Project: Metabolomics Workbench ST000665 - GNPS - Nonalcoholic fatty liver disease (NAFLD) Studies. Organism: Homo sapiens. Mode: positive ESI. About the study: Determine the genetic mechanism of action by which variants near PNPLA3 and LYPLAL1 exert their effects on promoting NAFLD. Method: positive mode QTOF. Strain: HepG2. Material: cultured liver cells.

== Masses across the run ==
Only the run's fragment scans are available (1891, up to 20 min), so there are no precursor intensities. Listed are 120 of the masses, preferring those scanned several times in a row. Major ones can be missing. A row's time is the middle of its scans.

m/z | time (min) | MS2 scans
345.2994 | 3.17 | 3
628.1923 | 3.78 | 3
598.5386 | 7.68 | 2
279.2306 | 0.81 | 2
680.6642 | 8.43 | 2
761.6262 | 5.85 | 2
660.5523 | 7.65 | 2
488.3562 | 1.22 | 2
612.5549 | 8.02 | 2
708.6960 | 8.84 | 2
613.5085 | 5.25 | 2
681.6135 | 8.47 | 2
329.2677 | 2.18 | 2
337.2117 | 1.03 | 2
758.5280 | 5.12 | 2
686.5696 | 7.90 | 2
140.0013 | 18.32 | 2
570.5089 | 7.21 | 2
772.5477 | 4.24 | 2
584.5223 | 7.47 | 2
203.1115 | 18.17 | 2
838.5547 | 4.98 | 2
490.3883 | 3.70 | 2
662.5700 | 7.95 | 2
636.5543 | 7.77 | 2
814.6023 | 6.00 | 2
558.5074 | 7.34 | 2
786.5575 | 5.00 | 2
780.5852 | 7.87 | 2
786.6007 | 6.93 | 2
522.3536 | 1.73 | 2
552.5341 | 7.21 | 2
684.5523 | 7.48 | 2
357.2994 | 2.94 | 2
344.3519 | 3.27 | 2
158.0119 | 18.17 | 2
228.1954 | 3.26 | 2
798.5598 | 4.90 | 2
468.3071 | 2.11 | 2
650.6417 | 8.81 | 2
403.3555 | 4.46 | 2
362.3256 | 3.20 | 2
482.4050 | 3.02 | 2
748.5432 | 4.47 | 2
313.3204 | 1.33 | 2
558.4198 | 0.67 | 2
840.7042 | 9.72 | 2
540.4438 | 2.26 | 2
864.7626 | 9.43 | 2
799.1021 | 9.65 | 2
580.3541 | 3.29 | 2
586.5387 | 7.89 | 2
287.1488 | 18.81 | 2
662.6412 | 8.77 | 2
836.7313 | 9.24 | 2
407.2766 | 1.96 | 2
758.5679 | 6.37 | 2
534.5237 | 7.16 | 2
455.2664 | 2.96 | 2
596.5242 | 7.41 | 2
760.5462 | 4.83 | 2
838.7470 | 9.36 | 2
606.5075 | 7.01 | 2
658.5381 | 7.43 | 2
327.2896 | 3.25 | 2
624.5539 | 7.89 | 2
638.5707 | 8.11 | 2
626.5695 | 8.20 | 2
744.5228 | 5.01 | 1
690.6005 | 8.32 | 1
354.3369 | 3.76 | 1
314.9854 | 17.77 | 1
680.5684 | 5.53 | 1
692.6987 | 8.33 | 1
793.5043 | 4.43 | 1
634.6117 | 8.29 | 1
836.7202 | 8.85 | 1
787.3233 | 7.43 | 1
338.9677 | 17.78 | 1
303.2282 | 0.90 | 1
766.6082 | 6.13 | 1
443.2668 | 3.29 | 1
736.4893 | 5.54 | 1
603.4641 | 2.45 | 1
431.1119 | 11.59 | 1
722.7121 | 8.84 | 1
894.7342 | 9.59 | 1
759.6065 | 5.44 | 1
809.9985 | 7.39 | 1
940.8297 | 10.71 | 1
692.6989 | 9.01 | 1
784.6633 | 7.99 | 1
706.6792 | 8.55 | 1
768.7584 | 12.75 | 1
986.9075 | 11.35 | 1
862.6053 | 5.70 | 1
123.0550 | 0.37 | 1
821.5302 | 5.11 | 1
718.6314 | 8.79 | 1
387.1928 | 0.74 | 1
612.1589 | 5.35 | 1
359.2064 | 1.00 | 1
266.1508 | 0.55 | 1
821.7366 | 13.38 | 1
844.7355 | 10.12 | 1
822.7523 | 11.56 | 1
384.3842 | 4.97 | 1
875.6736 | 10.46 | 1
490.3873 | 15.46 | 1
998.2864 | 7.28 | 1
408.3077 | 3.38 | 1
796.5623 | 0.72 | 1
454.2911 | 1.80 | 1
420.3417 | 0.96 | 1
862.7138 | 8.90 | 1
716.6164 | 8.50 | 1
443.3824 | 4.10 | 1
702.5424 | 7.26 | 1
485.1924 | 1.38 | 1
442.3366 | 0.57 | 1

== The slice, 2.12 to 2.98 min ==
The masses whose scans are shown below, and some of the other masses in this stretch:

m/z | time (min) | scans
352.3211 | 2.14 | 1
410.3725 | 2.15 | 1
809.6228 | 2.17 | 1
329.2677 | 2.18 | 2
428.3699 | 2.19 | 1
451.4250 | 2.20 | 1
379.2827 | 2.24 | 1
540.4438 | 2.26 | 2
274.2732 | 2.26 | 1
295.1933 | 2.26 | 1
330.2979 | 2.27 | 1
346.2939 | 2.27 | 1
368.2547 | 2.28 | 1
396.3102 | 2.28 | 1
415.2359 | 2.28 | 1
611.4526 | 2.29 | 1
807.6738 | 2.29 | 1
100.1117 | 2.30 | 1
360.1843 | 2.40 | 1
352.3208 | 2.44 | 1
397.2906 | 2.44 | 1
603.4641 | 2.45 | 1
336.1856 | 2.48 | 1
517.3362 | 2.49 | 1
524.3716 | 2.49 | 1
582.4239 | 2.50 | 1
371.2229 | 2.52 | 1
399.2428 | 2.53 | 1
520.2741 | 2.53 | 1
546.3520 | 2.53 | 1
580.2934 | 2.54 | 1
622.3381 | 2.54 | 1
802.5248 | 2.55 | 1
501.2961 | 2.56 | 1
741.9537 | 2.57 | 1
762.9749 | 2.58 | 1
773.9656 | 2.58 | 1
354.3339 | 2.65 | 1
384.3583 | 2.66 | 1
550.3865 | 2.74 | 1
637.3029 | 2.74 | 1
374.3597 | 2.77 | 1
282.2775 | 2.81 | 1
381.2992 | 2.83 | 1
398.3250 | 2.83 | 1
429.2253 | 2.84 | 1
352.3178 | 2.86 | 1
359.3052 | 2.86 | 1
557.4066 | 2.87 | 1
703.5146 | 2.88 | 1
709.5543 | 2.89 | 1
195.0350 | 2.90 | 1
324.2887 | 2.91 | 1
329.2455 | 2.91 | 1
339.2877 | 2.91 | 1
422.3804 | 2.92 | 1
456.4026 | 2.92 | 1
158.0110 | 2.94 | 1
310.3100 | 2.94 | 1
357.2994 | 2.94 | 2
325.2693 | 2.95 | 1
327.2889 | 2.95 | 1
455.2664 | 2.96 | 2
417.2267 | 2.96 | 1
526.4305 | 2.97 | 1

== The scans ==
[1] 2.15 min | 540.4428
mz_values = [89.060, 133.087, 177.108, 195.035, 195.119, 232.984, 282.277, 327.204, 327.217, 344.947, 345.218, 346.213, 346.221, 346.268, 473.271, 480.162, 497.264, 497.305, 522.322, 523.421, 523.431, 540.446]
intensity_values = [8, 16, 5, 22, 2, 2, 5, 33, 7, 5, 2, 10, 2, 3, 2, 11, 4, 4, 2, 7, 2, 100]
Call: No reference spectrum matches. No confident formula. Fragments with one fitting formula: 133.087 C6H13O3+, 89.060 C4H9O2+. Possible markers: 133.087 (polyethylene glycol unit), 89.060 (polyethylene glycol unit).

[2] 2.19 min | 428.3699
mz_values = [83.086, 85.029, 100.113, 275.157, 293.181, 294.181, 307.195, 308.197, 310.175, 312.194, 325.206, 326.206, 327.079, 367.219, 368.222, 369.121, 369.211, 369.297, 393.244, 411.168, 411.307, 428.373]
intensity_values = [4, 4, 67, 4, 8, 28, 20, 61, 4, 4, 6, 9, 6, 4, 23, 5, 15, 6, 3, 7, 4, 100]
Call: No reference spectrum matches. No confident formula. Fragments with one fitting formula: 100.113 C6H14N+, 85.029 C4H5O2+, 83.086 C6H11+.

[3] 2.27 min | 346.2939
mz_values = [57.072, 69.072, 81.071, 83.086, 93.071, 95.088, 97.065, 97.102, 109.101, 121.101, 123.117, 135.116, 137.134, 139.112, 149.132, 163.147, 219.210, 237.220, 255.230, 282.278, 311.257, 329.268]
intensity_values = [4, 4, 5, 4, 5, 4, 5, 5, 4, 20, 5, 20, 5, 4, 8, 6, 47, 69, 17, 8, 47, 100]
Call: Ion C19H40NO4+, likely [M+NH4]+ of C19H36O4; structure open. Class: Glycerolipids.
Assigned peaks: m/z 329.268 C19H37O4+ (NH3 lost); m/z 311.257 C19H35O3+ (H2O + NH3 lost); m/z 282.278 C18H36NO+ (CH2O2 + H2O lost); m/z 237.220 C16H29O+; m/z 219.210 C16H27+; m/z 163.147 C12H19+; m/z 149.132 C11H17+; m/z 139.112 C9H15O+; m/z 123.117 C9H15+; m/z 121.101 C9H13+; m/z 97.065 C6H9O+; m/z 83.086 C6H11+

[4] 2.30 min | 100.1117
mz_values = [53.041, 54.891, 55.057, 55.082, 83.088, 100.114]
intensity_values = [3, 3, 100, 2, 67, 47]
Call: Ion formula C6H14N+; adduct and structure open.

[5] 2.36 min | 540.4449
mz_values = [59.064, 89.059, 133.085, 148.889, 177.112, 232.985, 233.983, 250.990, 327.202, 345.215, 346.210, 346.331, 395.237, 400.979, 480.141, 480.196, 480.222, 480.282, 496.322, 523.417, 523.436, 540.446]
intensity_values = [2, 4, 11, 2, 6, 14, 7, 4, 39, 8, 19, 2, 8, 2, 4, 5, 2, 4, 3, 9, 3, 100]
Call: Ion C28H62NO8+, likely [M+NH4]+ of C28H58O8; structure open.

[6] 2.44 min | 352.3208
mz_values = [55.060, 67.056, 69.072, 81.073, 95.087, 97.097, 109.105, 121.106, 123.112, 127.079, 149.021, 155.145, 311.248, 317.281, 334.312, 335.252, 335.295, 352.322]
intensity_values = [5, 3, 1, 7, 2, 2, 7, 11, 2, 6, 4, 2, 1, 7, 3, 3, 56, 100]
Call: Ion formula C22H42NO2+; adduct and structure open. This scan alone may not settle the call.
Assigned peaks: m/z 352.322 C22H42NO2+ (precursor); m/z 335.295 C22H39O2+ (NH3 lost); m/z 334.312 C22H40NO+ (H2O lost)

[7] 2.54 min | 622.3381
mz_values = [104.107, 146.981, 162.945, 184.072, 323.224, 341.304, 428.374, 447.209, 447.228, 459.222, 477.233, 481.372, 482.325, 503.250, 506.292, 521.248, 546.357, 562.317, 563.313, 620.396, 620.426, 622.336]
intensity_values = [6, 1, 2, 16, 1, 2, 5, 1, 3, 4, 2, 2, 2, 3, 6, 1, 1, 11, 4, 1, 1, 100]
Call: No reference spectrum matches. No confident formula. Neutral losses: C2H4O2 to 562.317. Fragments with one fitting formula: 104.107 C5H14NO+. Possible markers: 104.107 (choline).

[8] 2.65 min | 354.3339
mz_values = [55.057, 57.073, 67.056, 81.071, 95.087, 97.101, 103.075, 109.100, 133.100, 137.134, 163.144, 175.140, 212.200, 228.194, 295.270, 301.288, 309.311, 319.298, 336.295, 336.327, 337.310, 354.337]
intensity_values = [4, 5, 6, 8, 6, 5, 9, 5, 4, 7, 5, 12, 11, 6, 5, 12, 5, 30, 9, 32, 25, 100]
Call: Ion formula C22H44NO2+; adduct and structure open.
Assigned peaks: m/z 354.337 C22H44NO2+ (precursor); m/z 337.310 C22H41O2+ (NH3 lost); m/z 336.327 C22H42NO+ (H2O lost); m/z 319.298 C22H39O+ (H2O + NH3 lost); m/z 301.288 C22H37+ (2 H2O + NH3 lost); m/z 212.200 C13H26NO+; m/z 137.134 C10H17+; m/z 103.075 C5H11O2+; m/z 97.101 C7H13+

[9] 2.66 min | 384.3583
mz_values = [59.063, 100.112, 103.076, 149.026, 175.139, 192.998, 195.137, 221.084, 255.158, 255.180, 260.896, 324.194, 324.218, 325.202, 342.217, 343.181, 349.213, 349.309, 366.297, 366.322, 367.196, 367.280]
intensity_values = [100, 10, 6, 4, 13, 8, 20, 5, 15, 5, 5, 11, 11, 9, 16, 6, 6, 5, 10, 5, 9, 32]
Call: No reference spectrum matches. No confident formula. Fragments with one fitting formula: 103.076 C5H11O2+, 100.112 C6H14N+.

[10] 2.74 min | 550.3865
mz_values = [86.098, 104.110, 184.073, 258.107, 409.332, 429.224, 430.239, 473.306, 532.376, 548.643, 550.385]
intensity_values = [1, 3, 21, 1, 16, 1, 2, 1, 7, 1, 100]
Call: Tentatively the lipid LPC 20:1 (C28H56NO7P, [M+H]+).
Assigned peaks: m/z 550.385 C28H57NO7P+ (precursor); m/z 532.376 C28H55NO6P+ (H2O lost); m/z 409.332 C25H45O4+; m/z 184.073 C5H15NO4P+

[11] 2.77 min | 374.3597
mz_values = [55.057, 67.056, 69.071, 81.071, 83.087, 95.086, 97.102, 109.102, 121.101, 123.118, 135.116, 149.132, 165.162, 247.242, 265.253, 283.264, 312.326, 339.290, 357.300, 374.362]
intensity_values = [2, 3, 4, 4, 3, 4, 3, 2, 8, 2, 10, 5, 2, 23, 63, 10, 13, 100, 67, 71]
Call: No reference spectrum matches. No confident formula. Fragments with one fitting formula: 149.132 C11H17+, 135.116 C10H15+, 121.101 C9H13+.

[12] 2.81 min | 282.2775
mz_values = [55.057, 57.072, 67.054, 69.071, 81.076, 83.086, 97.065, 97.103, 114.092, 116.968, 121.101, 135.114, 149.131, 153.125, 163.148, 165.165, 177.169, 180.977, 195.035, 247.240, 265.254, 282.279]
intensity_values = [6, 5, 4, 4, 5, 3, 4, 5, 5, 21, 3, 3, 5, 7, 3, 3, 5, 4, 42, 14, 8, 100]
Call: Ion formula probably C18H36NO+. This scan alone may not settle the call.

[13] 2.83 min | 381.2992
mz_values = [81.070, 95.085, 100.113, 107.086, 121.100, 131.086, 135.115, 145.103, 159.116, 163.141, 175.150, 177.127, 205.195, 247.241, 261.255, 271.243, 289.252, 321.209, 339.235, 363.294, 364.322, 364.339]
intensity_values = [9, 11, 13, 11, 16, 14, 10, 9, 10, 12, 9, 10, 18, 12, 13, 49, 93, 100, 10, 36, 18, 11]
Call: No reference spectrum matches. No confident formula. Fragments with one fitting formula: 159.116 C12H15+, 131.086 C10H11+, 107.086 C8H11+, 81.070 C6H9+.

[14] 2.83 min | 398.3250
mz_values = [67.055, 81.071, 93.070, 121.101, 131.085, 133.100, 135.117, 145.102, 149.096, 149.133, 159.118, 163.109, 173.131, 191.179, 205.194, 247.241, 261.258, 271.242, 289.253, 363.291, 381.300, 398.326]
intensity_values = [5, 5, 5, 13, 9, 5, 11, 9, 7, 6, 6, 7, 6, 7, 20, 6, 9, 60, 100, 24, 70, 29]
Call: Ion formula C23H44NO4+; adduct and structure open.
Assigned peaks: m/z 398.326 C23H44NO4+ (precursor); m/z 381.300 C23H41O4+ (NH3 lost); m/z 363.291 C23H39O3+ (H2O + NH3 lost); m/z 289.253 C20H33O+; m/z 271.242 C20H31+; m/z 261.258 C19H33+; m/z 247.241 C18H31+; m/z 191.179 C14H23+; m/z 159.118 C12H15+; m/z 149.133 C11H17+; m/z 149.096 C10H13O+; m/z 145.102 C11H13+; m/z 135.117 C10H15+; m/z 133.100 C10H13+; m/z 121.101 C9H13+; m/z 93.070 C7H9+; m/z 81.071 C6H9+

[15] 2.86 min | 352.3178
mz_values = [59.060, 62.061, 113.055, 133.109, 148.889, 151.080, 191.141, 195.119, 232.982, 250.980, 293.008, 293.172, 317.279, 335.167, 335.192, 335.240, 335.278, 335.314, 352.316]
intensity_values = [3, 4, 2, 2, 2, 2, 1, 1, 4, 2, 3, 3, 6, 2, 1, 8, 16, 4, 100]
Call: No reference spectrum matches. No confident formula. Fragments with one fitting formula: 62.061 C2H8NO+, 59.060 C2H7N2+.

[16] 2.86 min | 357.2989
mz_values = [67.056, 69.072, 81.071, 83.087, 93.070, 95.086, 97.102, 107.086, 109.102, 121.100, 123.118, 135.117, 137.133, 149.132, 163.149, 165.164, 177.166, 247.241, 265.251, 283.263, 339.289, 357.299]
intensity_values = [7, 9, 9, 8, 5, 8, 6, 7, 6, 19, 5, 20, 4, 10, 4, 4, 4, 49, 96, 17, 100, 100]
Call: MG 18:1, C21H40O4, [M+H]+ (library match).
Assigned peaks: m/z 357.299 C21H41O4+ (precursor); m/z 339.289 C21H39O3+ (H2O lost); m/z 283.263 C18H35O2+ (C3H6O2 lost); m/z 265.251 C18H33O+ (C3H8O3 lost); m/z 247.241 C18H31+; m/z 165.164 C12H21+; m/z 149.132 C11H17+; m/z 137.133 C10H17+; m/z 135.117 C10H15+; m/z 123.118 C9H15+; m/z 109.102 C8H13+; m/z 107.086 C8H11+; m/z 97.102 C7H13+; m/z 95.086 C7H11+; m/z 93.070 C7H9+

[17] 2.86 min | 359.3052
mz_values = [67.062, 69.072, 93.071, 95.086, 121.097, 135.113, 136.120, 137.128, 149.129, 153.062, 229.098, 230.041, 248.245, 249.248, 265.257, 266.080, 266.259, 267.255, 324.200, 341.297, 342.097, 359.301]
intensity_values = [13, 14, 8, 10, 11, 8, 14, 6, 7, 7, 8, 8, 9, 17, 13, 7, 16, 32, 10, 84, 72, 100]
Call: Ion formula probably C21H41O4+. What was isolated is the M+2 isotope of that ion.

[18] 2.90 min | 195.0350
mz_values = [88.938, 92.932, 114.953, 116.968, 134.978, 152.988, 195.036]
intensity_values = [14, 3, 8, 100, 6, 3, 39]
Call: Reads as inorganic or metal-containing ion.

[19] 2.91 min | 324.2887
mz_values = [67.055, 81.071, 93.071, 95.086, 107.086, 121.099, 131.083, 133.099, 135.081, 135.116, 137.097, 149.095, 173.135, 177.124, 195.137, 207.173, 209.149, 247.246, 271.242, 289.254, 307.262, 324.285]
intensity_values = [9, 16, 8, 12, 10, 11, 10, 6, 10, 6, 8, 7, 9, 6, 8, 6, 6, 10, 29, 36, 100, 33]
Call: Ion formula probably C20H38NO2+. This ion alone may not settle the call.
Assigned peaks: m/z 307.262 C20H35O2+ (NH3 lost); m/z 289.254 C20H33O+ (H2O + NH3 lost); m/z 271.242 C20H31+ (2 H2O + NH3 lost); m/z 135.081 C9H11O+; m/z 107.086 C8H11+; m/z 95.086 C7H11+; m/z 81.071 C6H9+

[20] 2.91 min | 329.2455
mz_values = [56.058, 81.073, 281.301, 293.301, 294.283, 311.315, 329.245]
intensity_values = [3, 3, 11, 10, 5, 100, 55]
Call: Ion formula probably C20H34NaO2+. This ion alone may not settle the call. Much of the strong signal is not assigned to this ion.

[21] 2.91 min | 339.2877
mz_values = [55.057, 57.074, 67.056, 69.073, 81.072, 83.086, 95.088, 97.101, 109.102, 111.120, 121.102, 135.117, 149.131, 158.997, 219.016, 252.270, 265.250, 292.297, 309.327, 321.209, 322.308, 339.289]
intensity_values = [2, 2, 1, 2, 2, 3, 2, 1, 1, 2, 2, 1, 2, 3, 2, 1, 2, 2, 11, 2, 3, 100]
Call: Comes out with scan 16, and the two masses fit one molecule, C21H40O4, as [M+H]+ there and [M+H-H2O]+ here. The ion is then C21H39O3+.

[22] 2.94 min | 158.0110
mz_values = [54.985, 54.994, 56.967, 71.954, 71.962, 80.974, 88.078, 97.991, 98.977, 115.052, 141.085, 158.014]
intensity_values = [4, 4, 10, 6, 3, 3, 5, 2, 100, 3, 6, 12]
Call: Reads as inorganic or metal-containing ion.

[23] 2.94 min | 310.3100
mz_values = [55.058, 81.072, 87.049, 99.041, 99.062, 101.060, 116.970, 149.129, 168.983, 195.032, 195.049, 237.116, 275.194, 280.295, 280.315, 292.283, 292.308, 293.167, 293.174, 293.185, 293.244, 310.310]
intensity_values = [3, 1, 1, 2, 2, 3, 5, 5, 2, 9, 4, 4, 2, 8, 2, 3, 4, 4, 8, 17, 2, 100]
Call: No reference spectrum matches. No confident formula. Fragments with one fitting formula: 101.060 C5H9O2+.

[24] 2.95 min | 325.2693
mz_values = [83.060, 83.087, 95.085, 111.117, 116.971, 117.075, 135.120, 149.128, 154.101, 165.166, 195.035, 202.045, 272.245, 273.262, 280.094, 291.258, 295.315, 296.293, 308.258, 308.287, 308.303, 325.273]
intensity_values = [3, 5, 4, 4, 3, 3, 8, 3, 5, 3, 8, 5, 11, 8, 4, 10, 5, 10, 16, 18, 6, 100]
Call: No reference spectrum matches. No confident formula. Fragments with one fitting formula: 149.128 C6H17N2O2+, 111.117 C8H15+, 83.087 C6H11+, 83.060 C4H7N2+.

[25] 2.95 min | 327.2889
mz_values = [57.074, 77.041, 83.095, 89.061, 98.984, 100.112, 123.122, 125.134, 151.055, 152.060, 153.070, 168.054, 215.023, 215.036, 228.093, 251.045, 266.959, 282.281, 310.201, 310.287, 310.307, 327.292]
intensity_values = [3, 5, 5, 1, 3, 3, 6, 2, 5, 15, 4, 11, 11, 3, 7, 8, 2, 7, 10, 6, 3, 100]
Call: Ion formula C20H39O3+; adduct and structure open. This ion alone may not settle the call.

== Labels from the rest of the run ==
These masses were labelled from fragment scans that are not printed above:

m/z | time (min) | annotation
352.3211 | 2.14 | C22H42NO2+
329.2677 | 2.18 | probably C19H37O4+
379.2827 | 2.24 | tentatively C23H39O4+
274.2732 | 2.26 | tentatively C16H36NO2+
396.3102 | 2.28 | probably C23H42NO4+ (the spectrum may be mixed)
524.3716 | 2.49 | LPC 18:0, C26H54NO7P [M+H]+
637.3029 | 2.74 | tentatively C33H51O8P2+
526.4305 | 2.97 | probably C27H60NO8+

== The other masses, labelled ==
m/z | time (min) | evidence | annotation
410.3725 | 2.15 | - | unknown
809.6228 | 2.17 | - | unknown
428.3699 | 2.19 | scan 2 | unknown
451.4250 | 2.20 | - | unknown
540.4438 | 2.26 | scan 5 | probably C28H58O8 [M+NH4]+
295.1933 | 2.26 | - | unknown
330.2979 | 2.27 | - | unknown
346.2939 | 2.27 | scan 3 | probably C19H36O4 [M+NH4]+
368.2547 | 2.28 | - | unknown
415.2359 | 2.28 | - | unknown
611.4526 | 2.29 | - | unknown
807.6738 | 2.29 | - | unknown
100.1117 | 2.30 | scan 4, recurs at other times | probably C6H14N+ (perhaps background, or a peak's tail)
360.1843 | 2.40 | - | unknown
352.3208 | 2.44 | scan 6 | probably C22H42NO2+
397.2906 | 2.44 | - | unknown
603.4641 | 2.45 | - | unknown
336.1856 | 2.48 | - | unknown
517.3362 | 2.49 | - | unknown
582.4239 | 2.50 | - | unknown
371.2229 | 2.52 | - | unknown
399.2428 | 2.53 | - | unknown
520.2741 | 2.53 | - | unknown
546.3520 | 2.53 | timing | probably [M+Na]+ of the molecule that gives 524.3716 (LPC 18:0)
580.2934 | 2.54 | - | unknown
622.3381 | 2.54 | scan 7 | unknown
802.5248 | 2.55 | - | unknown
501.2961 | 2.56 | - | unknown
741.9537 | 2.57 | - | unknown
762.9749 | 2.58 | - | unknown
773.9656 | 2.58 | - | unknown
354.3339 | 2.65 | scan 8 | C22H44NO2+
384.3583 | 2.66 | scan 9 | unknown
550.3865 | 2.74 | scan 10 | tentatively LPC 20:1, C28H56NO7P [M+H]+
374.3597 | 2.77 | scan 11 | unknown
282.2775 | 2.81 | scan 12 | tentatively C18H36NO+
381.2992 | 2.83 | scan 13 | unknown
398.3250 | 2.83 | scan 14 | C23H44NO4+
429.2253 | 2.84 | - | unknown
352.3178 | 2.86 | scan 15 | unknown
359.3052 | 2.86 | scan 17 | perhaps an isotope peak of C21H41O4+
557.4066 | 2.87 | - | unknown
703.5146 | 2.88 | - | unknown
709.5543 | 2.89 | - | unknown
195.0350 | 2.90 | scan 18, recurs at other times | probably an inorganic or metal-containing ion (perhaps background, or a peak's tail)
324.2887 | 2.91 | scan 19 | tentatively C20H38NO2+
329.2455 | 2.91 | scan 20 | tentatively C20H34NaO2+ (the spectrum may be mixed)
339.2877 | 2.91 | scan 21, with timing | probably [M+H-H2O]+ of the molecule that gives 357.2994 (putatively MG 18:1)
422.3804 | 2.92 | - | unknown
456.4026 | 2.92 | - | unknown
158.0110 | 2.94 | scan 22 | probably an inorganic or metal-containing ion
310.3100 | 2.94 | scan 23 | unknown
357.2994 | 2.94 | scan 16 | putatively MG 18:1, C21H40O4 [M+H]+
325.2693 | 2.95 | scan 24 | unknown
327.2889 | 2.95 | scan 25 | probably C20H39O3+
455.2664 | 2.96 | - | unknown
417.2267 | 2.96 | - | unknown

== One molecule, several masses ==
- At 2.49 min, 2 masses probably come from one molecule, LPC 18:0 (C26H54NO7P): 524.3716 [M+H]+ and 546.3520 [M+Na]+.
- At 2.94 min, 2 masses probably come from one molecule, putatively MG 18:1 (C21H40O4): 357.2994 [M+H]+ and 339.2877 [M+H-H2O]+.